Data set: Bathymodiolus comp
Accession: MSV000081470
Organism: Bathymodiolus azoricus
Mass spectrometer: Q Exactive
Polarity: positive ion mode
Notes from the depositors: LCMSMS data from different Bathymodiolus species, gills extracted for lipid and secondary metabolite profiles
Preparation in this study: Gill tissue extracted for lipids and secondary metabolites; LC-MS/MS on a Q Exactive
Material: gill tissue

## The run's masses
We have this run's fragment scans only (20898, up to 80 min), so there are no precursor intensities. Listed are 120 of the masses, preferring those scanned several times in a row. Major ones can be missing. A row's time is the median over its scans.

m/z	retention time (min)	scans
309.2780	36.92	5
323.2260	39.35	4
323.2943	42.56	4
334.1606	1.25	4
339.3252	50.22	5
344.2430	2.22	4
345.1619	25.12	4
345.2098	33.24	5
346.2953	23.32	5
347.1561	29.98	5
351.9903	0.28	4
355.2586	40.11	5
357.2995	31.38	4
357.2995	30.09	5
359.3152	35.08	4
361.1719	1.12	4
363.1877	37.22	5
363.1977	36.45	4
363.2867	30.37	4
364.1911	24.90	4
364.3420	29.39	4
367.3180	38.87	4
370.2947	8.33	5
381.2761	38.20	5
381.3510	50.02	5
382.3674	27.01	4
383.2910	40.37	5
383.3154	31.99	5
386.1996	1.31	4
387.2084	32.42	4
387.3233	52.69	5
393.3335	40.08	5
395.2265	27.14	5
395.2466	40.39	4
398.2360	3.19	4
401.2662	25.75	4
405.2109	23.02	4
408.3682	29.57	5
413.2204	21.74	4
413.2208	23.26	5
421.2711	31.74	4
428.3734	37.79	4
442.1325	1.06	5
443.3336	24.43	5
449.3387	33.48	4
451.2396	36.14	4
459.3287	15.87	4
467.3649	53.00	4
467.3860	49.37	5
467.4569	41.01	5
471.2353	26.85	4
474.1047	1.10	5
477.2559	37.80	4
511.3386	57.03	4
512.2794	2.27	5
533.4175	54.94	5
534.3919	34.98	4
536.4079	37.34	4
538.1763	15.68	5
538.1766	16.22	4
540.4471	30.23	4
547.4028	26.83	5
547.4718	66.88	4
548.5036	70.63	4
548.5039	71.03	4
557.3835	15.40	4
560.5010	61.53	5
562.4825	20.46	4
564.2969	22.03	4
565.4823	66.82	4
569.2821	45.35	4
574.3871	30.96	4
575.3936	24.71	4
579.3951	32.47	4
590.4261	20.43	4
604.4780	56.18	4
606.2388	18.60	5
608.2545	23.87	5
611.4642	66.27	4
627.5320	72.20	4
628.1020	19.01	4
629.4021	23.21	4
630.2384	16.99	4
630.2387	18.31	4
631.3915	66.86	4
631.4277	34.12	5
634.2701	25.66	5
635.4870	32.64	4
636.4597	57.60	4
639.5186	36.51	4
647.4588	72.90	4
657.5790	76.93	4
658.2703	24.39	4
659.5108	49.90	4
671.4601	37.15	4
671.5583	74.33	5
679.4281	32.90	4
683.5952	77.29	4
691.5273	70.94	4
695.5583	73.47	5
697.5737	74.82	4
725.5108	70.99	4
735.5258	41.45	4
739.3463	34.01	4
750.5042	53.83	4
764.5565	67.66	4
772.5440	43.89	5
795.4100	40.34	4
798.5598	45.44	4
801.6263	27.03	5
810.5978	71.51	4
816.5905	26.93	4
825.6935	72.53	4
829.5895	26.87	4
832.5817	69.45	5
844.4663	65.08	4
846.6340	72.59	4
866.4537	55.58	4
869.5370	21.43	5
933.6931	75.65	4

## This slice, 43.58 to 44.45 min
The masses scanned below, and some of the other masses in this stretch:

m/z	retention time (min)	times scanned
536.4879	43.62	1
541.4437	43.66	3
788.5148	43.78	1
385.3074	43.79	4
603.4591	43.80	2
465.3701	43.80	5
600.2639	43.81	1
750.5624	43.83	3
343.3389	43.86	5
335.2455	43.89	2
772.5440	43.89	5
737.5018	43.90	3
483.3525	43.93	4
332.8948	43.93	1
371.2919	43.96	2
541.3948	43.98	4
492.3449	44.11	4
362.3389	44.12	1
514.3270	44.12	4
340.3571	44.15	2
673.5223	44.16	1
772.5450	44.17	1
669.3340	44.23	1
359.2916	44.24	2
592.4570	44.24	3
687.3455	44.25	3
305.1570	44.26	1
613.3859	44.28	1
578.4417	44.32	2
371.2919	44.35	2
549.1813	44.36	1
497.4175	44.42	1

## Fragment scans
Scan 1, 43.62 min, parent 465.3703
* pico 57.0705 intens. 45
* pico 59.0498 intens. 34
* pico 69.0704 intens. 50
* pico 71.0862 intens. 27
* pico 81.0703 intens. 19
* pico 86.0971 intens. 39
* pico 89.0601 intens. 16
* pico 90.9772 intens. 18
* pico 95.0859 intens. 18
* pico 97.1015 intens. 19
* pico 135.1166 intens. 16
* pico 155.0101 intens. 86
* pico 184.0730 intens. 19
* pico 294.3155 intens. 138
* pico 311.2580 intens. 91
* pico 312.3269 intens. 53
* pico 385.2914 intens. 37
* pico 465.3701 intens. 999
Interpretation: By mass alone: 135.1166 C10H15+, 97.1015 C7H13+, 95.0859 C7H11+, 89.0601 C4H9O2+, 86.0971 C5H12N+, 81.0703 C6H9+, 71.0862 C5H11+, 69.0704 C5H9+, 59.0498 C3H7O+, 57.0705 C4H9+.

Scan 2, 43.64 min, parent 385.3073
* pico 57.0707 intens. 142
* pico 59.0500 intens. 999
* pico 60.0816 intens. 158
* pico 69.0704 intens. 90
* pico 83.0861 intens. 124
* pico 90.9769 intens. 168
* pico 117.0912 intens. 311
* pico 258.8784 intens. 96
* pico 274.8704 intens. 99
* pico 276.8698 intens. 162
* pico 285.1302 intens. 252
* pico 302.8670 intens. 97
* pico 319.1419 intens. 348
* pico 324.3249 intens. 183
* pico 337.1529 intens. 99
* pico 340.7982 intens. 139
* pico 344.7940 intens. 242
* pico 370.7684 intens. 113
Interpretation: By mass alone: 117.0912 C6H13O2+, 83.0861 C6H11+, 69.0704 C5H9+, 59.0500 C3H7O+.

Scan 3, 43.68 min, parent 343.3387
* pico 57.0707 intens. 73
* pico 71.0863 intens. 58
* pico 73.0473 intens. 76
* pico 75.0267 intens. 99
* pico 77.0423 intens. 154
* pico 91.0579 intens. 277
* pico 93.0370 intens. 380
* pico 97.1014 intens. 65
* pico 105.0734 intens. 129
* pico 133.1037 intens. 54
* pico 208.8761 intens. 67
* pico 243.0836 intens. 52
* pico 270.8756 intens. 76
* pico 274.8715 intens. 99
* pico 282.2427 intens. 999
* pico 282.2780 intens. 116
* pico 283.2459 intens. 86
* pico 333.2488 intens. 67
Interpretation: By mass alone: 97.1014 C7H13+, 71.0863 C5H11+, 57.0707 C4H9+.

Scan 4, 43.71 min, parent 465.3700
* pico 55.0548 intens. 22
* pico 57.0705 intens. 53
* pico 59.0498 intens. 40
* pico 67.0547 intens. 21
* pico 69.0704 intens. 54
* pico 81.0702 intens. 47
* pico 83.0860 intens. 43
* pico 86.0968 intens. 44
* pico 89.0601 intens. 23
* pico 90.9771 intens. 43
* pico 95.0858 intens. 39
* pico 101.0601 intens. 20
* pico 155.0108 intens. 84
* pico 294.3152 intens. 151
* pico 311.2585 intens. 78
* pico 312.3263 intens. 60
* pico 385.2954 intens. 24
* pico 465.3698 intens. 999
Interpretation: By mass alone: 101.0601 C5H9O2+, 95.0858 C7H11+, 89.0601 C4H9O2+, 86.0968 C5H12N+, 83.0860 C6H11+, 81.0702 C6H9+, 69.0704 C5H9+, 67.0547 C5H7+, 59.0498 C3H7O+, 57.0705 C4H9+, 55.0548 C4H7+.

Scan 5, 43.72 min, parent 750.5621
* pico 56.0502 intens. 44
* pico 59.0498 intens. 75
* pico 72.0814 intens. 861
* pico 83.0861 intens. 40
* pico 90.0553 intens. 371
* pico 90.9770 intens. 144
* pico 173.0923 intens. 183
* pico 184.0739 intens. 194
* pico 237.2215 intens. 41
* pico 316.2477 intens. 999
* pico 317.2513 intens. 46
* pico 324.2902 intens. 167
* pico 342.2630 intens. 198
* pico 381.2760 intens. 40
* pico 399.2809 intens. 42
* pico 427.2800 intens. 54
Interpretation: By mass alone: 173.0923 C7H13N2O3+, 90.0553 C3H8NO2+, 72.0814 C4H10N+, 59.0498 C3H7O+.

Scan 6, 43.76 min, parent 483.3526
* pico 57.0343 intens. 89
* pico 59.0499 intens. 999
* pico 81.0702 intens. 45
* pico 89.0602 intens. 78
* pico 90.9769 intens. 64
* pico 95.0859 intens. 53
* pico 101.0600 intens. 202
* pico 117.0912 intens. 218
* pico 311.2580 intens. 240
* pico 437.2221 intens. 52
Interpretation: [M+H]+ of C24H50O9; probably PPG (8), CC(O)COC(C)COC(C)COC(C)COC(C)COC(C)COC(C)COC(C)CO or a near isomer. Estimated probability 0.80. Class: Organooxygen compounds.
Peaks: 57.0343 = C3H5O+; 59.0499 = C3H7O+; 81.0702 = C6H9+; 89.0602 = C4H9O2+; 95.0859 = C7H11+; 101.0600 = C5H9O2+; 117.0912 = C6H13O2+
Ranked candidates for C24H50O9 [M+H]+: PPG (8), CC(O)COC(C)COC(C)COC(C)COC(C)COC(C)COC(C)COC(C)CO (0.23); CC(O)COC(C)COC(C)COC(C)COCC(C)OCC(C)OCC(C)OCC(C)O (0.13); not listed (0.64)

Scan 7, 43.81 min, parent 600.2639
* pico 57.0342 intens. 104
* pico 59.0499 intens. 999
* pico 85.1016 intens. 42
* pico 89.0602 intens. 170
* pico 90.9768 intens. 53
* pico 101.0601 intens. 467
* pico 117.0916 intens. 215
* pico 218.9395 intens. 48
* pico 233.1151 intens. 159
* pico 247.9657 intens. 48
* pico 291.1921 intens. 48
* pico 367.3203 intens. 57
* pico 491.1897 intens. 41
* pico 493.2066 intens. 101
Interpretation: By mass alone: 117.0916 C6H13O2+, 101.0601 C5H9O2+, 89.0602 C4H9O2+, 59.0499 C3H7O+, 57.0342 C3H5O+.

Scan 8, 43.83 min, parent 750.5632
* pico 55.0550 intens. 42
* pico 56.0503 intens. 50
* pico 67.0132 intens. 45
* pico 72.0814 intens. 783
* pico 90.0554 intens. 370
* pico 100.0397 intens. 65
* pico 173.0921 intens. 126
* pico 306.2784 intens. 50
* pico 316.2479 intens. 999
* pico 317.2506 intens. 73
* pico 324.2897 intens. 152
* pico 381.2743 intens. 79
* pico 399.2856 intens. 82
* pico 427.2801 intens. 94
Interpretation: By mass alone: 173.0921 C7H13N2O3+, 100.0397 C4H6NO2+, 90.0554 C3H8NO2+, 72.0814 C4H10N+, 56.0503 C3H6N+.

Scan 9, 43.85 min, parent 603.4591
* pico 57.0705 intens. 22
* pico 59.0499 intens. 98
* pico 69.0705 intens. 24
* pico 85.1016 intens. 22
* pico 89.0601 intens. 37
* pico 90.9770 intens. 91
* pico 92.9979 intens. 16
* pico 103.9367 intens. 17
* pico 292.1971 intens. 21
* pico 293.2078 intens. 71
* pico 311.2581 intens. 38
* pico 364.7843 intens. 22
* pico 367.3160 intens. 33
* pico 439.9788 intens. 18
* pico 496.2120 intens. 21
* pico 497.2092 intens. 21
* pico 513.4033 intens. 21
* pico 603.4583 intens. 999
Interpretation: Best ion formula, uncertain: C35H64NaO6+. A better scan would help confirm this.

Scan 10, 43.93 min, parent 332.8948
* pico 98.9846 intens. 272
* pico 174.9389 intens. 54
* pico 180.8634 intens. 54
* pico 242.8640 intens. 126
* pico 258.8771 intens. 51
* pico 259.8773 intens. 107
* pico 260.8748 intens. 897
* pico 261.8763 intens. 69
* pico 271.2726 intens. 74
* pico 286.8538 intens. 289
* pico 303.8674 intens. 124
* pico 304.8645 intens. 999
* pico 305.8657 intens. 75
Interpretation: Likely inorganic or metal-containing ion. Estimated probability 0.80.

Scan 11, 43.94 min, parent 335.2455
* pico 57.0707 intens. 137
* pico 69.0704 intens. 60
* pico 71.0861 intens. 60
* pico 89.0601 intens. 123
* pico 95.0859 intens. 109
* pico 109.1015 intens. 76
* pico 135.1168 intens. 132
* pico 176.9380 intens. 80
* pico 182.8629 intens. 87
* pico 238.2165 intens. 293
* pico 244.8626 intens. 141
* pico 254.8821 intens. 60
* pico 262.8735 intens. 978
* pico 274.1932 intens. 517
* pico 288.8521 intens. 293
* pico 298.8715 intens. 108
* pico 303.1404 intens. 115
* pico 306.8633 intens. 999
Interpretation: By mass alone: 135.1168 C10H15+, 109.1015 C8H13+, 95.0859 C7H11+, 89.0601 C4H9O2+, 71.0861 C5H11+, 69.0704 C5H9+, 57.0707 C4H9+.

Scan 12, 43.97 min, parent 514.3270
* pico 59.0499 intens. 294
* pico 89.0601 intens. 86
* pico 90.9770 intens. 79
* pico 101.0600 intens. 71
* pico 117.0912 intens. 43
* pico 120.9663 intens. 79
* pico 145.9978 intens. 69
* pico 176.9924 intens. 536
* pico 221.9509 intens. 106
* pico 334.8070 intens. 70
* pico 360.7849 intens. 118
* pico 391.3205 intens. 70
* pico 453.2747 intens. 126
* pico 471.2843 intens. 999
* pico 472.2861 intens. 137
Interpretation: A weak lead: LPE O-20:2, C25H50NO6P, [M+Na]+. Estimated probability 0.70.
Peaks: 59.0499 = C3H7O+; 101.0600 = C5H9O2+; 117.0912 = C6H13O2+; 145.9978 = C2H6NNaO3P+; 176.9924 = C3H7NaO5P+; 391.3205 = C23H44NaO3+ (loss of C2H6NO3P); 453.2747 = C23H43NaO5P+ (loss of C2H7NO); 471.2843 = C23H45NaO6P+ (loss of C2H5N)

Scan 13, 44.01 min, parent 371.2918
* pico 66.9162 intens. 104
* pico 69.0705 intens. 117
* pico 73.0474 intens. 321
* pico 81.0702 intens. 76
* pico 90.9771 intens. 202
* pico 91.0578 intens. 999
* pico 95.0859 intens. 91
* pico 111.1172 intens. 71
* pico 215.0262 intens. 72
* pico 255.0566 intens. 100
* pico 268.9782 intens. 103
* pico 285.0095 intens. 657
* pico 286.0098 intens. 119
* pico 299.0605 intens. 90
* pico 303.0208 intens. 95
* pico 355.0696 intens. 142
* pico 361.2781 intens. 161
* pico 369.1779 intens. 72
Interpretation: Best ion formula, uncertain: C23H40NaO2+. Another ion of the same compound would help confirm this. Some main peaks are unassigned, so the spectrum may be mixed.

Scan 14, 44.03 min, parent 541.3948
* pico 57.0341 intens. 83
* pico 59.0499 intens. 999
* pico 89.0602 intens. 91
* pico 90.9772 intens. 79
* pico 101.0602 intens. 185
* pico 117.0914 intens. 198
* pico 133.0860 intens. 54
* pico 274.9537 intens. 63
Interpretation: Tentatively PPG (9), CC(O)COC(C)COC(C)COC(C)COC(C)COC(C)COC(C)COC(C)COC(C)CO (C27H56O10, [M+H]+). Estimated probability 0.62. Class: Organooxygen compounds.
Peaks: 57.0341 = C3H5O+; 59.0499 = C3H7O+; 89.0602 = C4H9O2+; 101.0602 = C5H9O2+; 117.0914 = C6H13O2+; 133.0860 = C6H13O3+
Ranked candidates for C27H56O10 [M+H]+: PPG (9), CC(O)COC(C)COC(C)COC(C)COC(C)COC(C)COC(C)COC(C)COC(C)CO (0.62); not listed (0.38)

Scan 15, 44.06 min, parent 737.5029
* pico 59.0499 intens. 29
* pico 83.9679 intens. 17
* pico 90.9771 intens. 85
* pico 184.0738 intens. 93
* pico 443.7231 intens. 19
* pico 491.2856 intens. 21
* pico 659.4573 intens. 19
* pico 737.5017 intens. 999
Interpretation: Losses from the precursor: C6H6 to 659.4573. By mass alone: 59.0499 C3H7O+.

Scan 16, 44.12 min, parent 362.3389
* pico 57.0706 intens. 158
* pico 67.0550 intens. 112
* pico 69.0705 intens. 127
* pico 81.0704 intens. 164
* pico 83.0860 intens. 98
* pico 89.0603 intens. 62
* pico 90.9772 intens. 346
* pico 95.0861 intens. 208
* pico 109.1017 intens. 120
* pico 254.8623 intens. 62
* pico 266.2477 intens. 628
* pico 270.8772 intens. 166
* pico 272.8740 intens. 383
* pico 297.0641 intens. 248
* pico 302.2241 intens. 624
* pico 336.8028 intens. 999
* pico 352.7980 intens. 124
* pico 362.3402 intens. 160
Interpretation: Best ion formula, uncertain: C22H45NNaO+. Another ion of the same compound would help confirm this. Some main peaks are unassigned, so the spectrum may be mixed.

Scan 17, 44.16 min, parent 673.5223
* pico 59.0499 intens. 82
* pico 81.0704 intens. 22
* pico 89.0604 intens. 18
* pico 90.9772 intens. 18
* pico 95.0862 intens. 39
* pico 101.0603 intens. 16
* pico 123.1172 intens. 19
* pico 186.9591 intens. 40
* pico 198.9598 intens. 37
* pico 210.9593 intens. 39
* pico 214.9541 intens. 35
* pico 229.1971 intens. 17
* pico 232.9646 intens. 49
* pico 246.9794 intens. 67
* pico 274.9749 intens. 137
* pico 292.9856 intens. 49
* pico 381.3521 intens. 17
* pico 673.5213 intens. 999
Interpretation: The ion is C36H74NaO9+. Another ion of the same compound would help confirm this.

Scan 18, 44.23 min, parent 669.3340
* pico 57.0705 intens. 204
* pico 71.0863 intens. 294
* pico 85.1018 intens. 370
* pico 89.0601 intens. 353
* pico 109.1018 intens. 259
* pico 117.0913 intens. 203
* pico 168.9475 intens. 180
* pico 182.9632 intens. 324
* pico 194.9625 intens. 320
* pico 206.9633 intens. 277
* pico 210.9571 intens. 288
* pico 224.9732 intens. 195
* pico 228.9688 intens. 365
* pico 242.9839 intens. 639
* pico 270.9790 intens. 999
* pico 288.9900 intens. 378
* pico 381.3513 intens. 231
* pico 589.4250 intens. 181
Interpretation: By mass alone: 117.0913 C6H13O2+, 109.1018 C8H13+, 89.0601 C4H9O2+, 85.1018 C6H13+, 71.0863 C5H11+, 57.0705 C4H9+.

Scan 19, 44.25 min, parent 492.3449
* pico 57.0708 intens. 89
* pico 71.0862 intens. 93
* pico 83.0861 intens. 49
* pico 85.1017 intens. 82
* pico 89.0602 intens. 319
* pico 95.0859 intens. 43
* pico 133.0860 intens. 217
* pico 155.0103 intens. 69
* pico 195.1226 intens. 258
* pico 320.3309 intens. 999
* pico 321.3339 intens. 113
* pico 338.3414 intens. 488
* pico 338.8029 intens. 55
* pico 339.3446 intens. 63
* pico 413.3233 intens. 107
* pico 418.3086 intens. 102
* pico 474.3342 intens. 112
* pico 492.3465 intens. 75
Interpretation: Likely the lipid LPE O-20:2 (C25H50NO6P, [M+H]+). Estimated probability 0.83.
Peaks: 57.0708 = C4H9+; 71.0862 = C5H11+; 83.0861 = C6H11+; 85.1017 = C6H13+; 95.0859 = C7H11+; 155.0103 = C3H8O5P+; 320.3309 = C22H42N+ (loss of C3H9O6P); 338.3414 = C22H44NO+ (loss of C3H7O5P); 418.3086 = C22H45NO4P+ (loss of C3H6O2); 474.3342 = C25H49NO5P+ (loss of H2O); 492.3465 = precursor

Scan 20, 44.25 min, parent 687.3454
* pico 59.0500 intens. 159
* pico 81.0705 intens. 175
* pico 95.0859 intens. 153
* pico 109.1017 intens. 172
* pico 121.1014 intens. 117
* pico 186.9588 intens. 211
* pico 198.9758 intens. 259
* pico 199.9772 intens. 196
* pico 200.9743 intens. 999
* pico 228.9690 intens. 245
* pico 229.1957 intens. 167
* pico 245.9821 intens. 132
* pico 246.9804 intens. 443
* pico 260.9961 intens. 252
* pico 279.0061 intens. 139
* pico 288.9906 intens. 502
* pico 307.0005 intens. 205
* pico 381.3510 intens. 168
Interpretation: By mass alone: 121.1014 C9H13+, 109.1017 C8H13+, 95.0859 C7H11+, 81.0705 C6H9+, 59.0500 C3H7O+.

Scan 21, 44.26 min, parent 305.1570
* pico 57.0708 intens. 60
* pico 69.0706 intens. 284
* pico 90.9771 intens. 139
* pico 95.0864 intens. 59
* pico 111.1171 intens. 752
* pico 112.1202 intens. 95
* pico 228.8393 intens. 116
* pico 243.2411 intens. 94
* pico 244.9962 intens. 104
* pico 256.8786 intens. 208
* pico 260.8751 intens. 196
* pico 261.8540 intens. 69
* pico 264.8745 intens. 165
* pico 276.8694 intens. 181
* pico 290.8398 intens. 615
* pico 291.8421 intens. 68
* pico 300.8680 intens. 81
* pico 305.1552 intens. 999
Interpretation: By mass alone: 111.1171 C8H15+, 95.0864 C7H11+, 69.0706 C5H9+.

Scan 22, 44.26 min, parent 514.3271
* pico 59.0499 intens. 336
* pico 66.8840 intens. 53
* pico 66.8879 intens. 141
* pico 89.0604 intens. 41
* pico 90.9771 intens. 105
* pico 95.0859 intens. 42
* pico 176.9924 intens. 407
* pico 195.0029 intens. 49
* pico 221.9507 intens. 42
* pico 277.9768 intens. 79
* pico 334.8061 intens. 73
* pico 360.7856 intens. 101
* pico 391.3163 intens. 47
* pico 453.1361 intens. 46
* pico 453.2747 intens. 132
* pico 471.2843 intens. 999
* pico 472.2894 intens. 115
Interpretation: A weak lead: LPE O-20:2, C25H50NO6P, [M+Na]+. Estimated probability 0.69.
Peaks: 59.0499 = C3H7O+; 95.0859 = C7H11+; 176.9924 = C3H7NaO5P+; 195.0029 = C3H9NaO6P+; 453.2747 = C23H43NaO5P+ (loss of C2H7NO); 471.2843 = C23H45NaO6P+ (loss of C2H5N)

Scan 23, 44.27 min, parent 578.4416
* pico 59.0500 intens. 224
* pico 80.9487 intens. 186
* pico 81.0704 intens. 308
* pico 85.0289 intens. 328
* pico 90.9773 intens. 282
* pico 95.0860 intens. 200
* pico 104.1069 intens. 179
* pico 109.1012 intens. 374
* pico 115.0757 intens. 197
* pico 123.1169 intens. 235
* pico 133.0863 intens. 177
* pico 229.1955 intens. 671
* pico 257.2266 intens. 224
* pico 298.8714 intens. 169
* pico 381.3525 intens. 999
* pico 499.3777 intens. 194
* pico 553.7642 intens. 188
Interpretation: Best ion formula, uncertain: C34H60NO6+. Estimated probability 0.81.
Peaks: 59.0500 = C3H7O+; 81.0704 = C6H9+; 85.0289 = C4H5O2+; 95.0860 = C7H11+; 109.1012 = C8H13+; 115.0757 = C6H11O2+; 123.1169 = C9H15+; 229.1955 = C17H25+; 257.2266 = C19H29+; 381.3525 = C28H45+ (loss of C6H15NO6); 499.3777 = C32H51O4+
Ranked candidates for C34H56O6 [M+NH4]+: 24-methylenecholesteryl beta-glucoside, C=C(CCC(C)C1CCC2C3CC=C4CC(OC5OC(CO)C(O)C(O)C5O)CCC4(C)C3CCC12C)C(C)C (0.28); brassicasterol 3-glucoside, CC(C)C(C)C=CC(C)C1CCC2C3CC=C4CC(OC5OC(CO)C(O)C(O)C5O)CCC4(C)C3CCC12C (0.07); not listed (0.65)

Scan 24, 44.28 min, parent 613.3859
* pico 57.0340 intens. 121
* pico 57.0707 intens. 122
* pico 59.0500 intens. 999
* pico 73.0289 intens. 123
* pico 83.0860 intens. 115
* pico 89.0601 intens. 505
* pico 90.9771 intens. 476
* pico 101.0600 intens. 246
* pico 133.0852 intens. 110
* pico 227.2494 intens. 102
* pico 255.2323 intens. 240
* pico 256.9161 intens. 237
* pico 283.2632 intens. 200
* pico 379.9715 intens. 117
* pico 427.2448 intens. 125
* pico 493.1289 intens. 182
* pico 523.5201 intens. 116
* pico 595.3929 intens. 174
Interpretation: Ion C35H58KO6+, likely [M+K]+ of C35H58O6; structure open. Another ion of the same compound would help confirm this. Estimated probability 0.81.
Peaks: 57.0340 = C3H5O+; 57.0707 = C4H9+; 59.0500 = C3H7O+; 73.0289 = C3H5O2+; 83.0860 = C6H11+; 101.0600 = C5H9O2+; 255.2323 = C16H31O2+; 283.2632 = C18H35O2+

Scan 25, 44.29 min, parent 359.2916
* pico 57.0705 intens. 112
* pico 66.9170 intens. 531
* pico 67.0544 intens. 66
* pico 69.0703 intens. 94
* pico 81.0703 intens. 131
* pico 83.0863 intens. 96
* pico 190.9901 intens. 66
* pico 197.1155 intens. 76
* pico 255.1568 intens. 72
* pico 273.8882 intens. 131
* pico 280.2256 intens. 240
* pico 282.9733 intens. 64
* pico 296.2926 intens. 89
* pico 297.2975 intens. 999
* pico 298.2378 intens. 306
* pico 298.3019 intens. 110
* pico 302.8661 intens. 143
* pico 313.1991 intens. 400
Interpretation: The ion is C22H40NaO2+. Another ion of the same compound would help confirm this.

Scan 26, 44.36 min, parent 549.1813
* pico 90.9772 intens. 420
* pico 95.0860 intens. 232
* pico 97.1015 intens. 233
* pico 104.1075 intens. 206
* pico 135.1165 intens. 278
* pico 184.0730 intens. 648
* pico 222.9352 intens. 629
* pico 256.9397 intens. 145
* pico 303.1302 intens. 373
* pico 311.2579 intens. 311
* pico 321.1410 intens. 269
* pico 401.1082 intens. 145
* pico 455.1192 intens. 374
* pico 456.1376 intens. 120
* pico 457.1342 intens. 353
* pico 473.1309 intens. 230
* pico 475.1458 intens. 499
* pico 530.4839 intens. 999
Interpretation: By mass alone: 135.1165 C10H15+, 104.1075 C5H14NO+, 97.1015 C7H13+, 95.0860 C7H11+.

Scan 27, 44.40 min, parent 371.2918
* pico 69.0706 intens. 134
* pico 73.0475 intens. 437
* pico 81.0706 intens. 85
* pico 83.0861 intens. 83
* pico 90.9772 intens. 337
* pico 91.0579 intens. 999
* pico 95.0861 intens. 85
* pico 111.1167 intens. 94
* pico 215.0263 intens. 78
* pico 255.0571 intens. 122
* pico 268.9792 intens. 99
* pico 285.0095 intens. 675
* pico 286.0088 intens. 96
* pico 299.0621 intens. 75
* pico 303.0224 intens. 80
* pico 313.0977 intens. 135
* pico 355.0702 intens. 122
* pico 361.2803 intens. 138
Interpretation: Best ion formula, uncertain: C20H39N2O4+. This spectrum alone may not be enough to confirm it. Some main peaks are unassigned, so the spectrum may be mixed.

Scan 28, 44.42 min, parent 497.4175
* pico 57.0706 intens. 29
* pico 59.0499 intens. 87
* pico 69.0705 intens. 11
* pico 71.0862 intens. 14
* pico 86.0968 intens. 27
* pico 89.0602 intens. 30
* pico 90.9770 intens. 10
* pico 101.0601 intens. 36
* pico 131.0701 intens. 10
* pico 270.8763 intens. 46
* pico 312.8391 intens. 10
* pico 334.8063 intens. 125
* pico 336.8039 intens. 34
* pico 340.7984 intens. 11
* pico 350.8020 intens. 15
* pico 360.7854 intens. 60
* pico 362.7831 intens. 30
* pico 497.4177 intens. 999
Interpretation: By mass alone: 101.0601 C5H9O2+, 89.0602 C4H9O2+, 86.0968 C5H12N+, 71.0862 C5H11+, 69.0705 C5H9+, 59.0499 C3H7O+, 57.0706 C4H9+.

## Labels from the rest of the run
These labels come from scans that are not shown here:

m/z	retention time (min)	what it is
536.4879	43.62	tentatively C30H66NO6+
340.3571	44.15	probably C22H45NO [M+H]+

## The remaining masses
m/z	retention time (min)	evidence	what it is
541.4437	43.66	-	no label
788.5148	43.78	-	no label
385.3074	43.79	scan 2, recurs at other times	no label (perhaps background, or a peak's tail)
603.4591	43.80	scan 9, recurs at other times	tentatively C35H64NaO6+ (perhaps background, or a peak's tail)
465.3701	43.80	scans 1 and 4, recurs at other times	no label (perhaps background, or a peak's tail)
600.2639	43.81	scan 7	no label
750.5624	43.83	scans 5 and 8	no label
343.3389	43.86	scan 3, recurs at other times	no label (perhaps background, or a peak's tail)
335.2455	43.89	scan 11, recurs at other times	no label (perhaps background, or a peak's tail)
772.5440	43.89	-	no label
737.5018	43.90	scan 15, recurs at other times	no label (perhaps background, or a peak's tail)
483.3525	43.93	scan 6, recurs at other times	likely PPG (8) or an isomer, C24H50O9 [M+H]+, usually a lab contaminant (perhaps background, or a peak's tail)
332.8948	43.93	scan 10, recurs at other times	probably an inorganic or metal-containing ion (perhaps background, or a peak's tail)
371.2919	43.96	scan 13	tentatively C23H40NaO2+ (the spectrum may be mixed)
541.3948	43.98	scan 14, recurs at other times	tentatively PPG (9), C27H56O10 [M+H]+, usually a lab contaminant (perhaps background, or a peak's tail)
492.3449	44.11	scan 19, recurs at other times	likely LPE O-20:2, C25H50NO6P [M+H]+ (perhaps background, or a peak's tail)
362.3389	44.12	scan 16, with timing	probably [M+Na]+ of the molecule that gives 340.3571 (C22H45NO)
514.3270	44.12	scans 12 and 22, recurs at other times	tentatively LPE O-20:2, C25H50NO6P [M+Na]+ (perhaps background, or a peak's tail)
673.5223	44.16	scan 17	probably C36H74NaO9+
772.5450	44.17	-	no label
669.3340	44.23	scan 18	no label
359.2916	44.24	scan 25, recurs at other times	probably C22H40NaO2+ (perhaps background, or a peak's tail)
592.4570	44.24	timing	probably [M+NH4]+ of the molecule that gives 613.3859 (C35H58O6)
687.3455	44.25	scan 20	no label
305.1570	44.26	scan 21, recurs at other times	no label (perhaps background, or a peak's tail)
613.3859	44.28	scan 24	probably C35H58O6 [M+K]+
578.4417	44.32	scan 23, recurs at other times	tentatively C34H60NO6+ (perhaps background, or a peak's tail)
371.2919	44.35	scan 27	tentatively C20H39N2O4+ (the spectrum may be mixed)
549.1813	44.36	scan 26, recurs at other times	no label (perhaps background, or a peak's tail)
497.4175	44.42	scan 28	no label

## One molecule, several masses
- At 44.15 min, 2 masses probably come from one molecule, C22H45NO: 340.3571 [M+H]+ and 362.3389 [M+Na]+.
- At 44.28 min, 2 masses probably come from one molecule, C35H58O6: 613.3859 [M+K]+ and 592.4570 [M+NH4]+.